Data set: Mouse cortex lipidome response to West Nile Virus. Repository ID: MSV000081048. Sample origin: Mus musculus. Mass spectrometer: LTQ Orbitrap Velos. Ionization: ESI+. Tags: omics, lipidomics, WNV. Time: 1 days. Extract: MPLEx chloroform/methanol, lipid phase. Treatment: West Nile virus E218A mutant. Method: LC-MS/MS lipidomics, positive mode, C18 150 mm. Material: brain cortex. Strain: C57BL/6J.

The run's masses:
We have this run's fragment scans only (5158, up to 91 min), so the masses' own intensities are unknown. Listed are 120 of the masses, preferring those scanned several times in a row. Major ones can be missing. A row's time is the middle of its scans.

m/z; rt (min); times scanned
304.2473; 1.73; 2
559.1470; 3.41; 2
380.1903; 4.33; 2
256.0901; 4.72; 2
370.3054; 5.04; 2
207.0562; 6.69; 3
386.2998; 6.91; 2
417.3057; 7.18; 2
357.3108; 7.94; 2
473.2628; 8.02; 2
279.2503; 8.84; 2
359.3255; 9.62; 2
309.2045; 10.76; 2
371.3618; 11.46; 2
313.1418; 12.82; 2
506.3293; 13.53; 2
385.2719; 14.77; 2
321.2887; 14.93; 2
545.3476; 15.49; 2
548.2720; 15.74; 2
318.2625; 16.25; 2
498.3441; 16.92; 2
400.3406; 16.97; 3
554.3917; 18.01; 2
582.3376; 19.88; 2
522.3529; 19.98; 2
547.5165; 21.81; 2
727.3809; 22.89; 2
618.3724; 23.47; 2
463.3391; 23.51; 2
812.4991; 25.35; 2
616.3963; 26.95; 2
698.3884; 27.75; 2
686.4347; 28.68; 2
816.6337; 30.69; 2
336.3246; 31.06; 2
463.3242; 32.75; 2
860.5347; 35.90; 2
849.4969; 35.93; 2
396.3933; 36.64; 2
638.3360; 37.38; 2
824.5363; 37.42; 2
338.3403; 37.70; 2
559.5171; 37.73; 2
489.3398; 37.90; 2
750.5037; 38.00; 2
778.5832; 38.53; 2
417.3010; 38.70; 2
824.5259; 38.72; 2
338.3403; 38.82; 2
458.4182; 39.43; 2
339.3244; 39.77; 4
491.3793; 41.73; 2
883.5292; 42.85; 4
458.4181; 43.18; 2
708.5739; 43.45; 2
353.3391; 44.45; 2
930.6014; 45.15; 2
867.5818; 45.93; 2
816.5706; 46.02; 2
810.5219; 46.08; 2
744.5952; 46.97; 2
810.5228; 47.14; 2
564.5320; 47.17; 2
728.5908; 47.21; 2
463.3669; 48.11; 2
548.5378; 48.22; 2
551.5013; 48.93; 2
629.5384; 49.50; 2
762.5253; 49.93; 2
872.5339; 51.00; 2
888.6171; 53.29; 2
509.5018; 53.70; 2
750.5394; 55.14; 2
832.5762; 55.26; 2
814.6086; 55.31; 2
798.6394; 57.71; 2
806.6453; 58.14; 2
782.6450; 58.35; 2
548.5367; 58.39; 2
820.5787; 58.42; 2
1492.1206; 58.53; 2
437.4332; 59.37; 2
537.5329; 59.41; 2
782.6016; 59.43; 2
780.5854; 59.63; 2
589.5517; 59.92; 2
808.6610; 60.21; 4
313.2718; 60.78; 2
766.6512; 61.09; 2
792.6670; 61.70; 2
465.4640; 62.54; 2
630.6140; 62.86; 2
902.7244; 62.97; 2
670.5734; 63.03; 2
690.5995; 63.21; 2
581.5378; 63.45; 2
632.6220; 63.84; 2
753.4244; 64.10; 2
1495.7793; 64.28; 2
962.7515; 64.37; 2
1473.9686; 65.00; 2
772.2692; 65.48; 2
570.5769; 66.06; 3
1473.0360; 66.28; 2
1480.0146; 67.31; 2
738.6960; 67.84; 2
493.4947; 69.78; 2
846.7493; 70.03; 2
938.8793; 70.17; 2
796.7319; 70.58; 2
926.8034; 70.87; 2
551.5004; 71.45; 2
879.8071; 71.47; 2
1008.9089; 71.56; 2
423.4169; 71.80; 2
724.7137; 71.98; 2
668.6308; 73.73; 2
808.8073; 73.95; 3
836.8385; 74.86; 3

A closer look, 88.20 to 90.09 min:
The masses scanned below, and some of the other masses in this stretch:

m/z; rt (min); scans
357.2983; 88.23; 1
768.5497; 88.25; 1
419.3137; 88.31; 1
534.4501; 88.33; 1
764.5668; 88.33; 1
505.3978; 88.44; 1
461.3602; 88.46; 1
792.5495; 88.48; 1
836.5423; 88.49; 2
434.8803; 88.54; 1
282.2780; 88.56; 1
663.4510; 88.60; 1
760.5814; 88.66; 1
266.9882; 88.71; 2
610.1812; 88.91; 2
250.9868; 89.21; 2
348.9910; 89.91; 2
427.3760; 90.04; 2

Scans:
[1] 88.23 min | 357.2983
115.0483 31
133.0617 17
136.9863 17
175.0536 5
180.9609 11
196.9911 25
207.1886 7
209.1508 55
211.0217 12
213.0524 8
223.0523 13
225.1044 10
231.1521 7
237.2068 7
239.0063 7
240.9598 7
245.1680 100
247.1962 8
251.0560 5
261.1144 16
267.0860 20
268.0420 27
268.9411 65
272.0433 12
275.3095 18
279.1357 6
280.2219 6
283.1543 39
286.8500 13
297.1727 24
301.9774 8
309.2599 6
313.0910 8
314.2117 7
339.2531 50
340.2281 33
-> Ion formula probably C21H41O4+. Some main peaks are unassigned, so the spectrum may be mixed.

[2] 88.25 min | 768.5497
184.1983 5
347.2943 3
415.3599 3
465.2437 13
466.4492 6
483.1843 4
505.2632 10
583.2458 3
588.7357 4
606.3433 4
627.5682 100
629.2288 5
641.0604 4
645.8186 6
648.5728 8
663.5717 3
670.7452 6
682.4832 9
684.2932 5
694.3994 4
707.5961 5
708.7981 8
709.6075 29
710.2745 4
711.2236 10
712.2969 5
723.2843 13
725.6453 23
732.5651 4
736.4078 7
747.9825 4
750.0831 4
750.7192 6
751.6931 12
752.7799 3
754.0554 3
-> Ion formula probably C43H79NO8P+.

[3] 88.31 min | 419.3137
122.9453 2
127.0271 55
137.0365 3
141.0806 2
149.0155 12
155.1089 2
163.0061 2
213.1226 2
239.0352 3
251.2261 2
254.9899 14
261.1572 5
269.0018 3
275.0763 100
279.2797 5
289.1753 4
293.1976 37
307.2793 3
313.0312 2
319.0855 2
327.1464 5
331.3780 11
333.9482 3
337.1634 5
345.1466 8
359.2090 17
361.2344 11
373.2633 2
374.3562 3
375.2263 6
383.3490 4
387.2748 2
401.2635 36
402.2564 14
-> Ion formula probably C26H43O4+. A better scan would help confirm this. Some main peaks are unassigned, so the spectrum may be mixed.

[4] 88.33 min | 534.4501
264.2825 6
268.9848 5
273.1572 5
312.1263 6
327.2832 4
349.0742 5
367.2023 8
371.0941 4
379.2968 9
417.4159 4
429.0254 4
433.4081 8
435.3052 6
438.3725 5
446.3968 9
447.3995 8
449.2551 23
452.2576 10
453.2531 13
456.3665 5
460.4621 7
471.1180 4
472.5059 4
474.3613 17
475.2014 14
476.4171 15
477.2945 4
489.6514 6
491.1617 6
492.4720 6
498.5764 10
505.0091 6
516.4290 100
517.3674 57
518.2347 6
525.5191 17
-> Ion formula probably C33H60NO4+. A better scan would help confirm this. Some main peaks are unassigned, so the spectrum may be mixed.

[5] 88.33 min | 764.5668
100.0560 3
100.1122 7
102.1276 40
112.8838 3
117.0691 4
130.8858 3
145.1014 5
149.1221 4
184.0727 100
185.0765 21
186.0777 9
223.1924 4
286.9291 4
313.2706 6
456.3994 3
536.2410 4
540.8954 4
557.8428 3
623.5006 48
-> By mass alone: 145.1014 C11H13+, 102.1276 C6H16N+, 100.1122 C6H14N+. No confident formula. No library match.

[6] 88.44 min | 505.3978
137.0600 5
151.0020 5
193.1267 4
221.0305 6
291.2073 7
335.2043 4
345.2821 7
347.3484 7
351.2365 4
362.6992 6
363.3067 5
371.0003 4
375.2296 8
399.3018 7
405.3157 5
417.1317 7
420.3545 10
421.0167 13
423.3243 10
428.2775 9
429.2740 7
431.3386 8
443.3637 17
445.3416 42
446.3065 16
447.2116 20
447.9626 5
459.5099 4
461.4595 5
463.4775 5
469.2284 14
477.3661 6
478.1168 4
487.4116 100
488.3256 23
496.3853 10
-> Ion formula probably C30H53N2O4+. A better scan would help confirm this.

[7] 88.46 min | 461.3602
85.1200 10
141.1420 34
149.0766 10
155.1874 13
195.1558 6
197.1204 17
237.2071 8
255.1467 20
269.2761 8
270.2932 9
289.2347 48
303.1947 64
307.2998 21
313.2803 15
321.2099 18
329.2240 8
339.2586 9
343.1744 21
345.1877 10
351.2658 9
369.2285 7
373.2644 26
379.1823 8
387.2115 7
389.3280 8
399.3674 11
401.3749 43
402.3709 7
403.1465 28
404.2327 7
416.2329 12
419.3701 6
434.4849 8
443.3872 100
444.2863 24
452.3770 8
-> Ion formula probably C29H49O4+.

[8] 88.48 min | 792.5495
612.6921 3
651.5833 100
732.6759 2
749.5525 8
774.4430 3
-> Ion formula probably C45H79NO8P+.

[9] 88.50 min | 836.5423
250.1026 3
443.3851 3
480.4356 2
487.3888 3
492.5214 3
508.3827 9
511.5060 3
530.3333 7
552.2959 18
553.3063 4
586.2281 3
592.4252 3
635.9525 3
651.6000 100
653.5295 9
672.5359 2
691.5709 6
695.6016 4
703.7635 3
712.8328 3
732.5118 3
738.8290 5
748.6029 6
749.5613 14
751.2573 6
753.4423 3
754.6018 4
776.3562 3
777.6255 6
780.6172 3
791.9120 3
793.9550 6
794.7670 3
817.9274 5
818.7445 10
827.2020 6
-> Ion formula probably C46H79NO10P+. A better scan would help confirm this.

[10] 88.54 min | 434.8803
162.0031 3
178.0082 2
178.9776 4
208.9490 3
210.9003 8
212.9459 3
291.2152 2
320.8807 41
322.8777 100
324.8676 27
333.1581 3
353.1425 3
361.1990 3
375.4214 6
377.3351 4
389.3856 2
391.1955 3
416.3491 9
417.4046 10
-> Likely inorganic or metal-containing ion. A better scan would help confirm this.

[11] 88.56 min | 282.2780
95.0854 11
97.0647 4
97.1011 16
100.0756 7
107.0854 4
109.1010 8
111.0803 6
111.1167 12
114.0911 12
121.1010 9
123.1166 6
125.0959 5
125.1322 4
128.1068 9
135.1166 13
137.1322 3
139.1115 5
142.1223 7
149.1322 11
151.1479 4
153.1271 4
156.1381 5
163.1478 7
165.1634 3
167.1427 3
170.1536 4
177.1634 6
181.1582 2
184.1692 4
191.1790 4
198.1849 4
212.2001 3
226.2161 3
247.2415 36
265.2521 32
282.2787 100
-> A weak lead: FA 18:1 amide, C18H35NO, [M+H]+.
Peaks:
  95.0854: C7H11+
  97.0647: C6H9O+
  97.1011: C7H13+
  100.0756: C5H10NO+
  107.0854: C8H11+
  109.1010: C8H13+
  111.0803: C7H11O+
  111.1167: C8H15+
  114.0911: C6H12NO+
  121.1010: C9H13+
  123.1166: C9H15+
  125.0959: C8H13O+
  125.1322: C9H17+
  128.1068: C7H14NO+
  135.1166: C10H15+
  137.1322: C10H17+
  139.1115: C9H15O+
  142.1223: C8H16NO+
  149.1322: C11H17+
  151.1479: C11H19+
  153.1271: C10H17O+
  156.1381: C9H18NO+
  165.1634: C12H21+
  167.1427: C11H19O+
  170.1536: C10H20NO+
  181.1582: C12H21O+
  184.1692: C11H22NO+
  198.1849: C12H24NO+
  212.2001: C13H26NO+
  226.2161: C14H28NO+
  247.2415: C18H31+
  265.2521: C18H33O+
  282.2787: C18H36NO+ precursor

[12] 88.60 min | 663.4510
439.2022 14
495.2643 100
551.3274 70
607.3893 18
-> [M+H]+ of C42H63O4P, probably Tris(2,4-di-tert-butylphenyl)phosphate, CC(C)(C)c1ccc(OP(=O)(Oc2ccc(C(C)(C)C)cc2C(C)(C)C)Oc2ccc(C(C)(C)C)cc2C(C)(C)C)c(C(C)(C)C)c1.
Candidates for C42H63O4P [M+H]+, with the chance of each:
  Tris(2,4-di-tert-butylphenyl)phosphate, CC(C)(C)c1ccc(OP(=O)(Oc2ccc(C(C)(C)C)cc2C(C)(C)C)Oc2ccc(C(C)(C)C)cc2C(C)(C)C)c(C(C)(C)C)c1 (0.80)
  tris(3,5-ditert-butylphenyl) phosphate, CC(C)(C)c1cc(OP(=O)(Oc2cc(C(C)(C)C)cc(C(C)(C)C)c2)Oc2cc(C(C)(C)C)cc(C(C)(C)C)c2)cc(C(C)(C)C)c1 (0.04)
  not listed (0.16)
Peaks:
  439.2022: C26H32O4P+
  495.2643: C30H40O4P+
  551.3274: C34H48O4P+
  607.3893: C38H56O4P+

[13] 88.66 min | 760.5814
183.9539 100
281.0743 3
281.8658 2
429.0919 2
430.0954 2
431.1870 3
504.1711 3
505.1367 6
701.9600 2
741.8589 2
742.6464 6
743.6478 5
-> The ion is C42H83NO8P+. A better scan would help confirm this.

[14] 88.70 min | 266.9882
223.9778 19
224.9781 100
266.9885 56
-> Likely inorganic or metal-containing ion.

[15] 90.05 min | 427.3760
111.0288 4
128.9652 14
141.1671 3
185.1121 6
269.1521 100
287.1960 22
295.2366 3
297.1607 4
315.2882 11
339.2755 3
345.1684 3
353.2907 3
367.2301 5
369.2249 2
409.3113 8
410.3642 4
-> The ion is C26H51O4+. A better scan would help confirm this. Some main peaks are unassigned, so the spectrum may be mixed.

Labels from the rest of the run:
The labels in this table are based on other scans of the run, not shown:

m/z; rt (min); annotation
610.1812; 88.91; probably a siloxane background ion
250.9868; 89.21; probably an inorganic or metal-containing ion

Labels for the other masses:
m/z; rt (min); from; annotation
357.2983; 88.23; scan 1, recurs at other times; tentatively C21H41O4+ (the spectrum may be mixed) (perhaps background, or a peak's tail)
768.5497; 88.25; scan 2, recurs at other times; tentatively C43H79NO8P+ (perhaps background, or a peak's tail)
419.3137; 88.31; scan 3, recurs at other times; tentatively C26H43O4+ (the spectrum may be mixed) (perhaps background, or a peak's tail)
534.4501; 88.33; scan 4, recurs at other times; tentatively C33H60NO4+ (the spectrum may be mixed) (perhaps background, or a peak's tail)
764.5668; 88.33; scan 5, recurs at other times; unlabelled (perhaps background, or a peak's tail)
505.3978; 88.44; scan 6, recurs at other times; tentatively C30H53N2O4+ (perhaps background, or a peak's tail)
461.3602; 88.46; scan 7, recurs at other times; tentatively C29H49O4+ (perhaps background, or a peak's tail)
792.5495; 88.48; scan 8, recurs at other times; tentatively C45H79NO8P+ (perhaps background, or a peak's tail)
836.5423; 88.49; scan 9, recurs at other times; tentatively C46H79NO10P+ (perhaps background, or a peak's tail)
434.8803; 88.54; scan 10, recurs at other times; probably an inorganic or metal-containing ion (perhaps background, or a peak's tail)
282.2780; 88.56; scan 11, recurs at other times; tentatively FA 18:1 amide, C18H35NO [M+H]+, usually a lab contaminant (perhaps background, or a peak's tail)
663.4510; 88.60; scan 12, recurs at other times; likely Tris(2,4-di-tert-butylphenyl)phosphate, C42H63O4P [M+H]+, usually a lab contaminant (perhaps background, or a peak's tail)
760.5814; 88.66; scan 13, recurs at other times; probably C42H83NO8P+ (perhaps background, or a peak's tail)
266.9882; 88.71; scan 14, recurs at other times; probably an inorganic or metal-containing ion (perhaps background, or a peak's tail)
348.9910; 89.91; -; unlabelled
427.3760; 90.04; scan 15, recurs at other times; probably C26H51O4+ (the spectrum may be mixed) (perhaps background, or a peak's tail)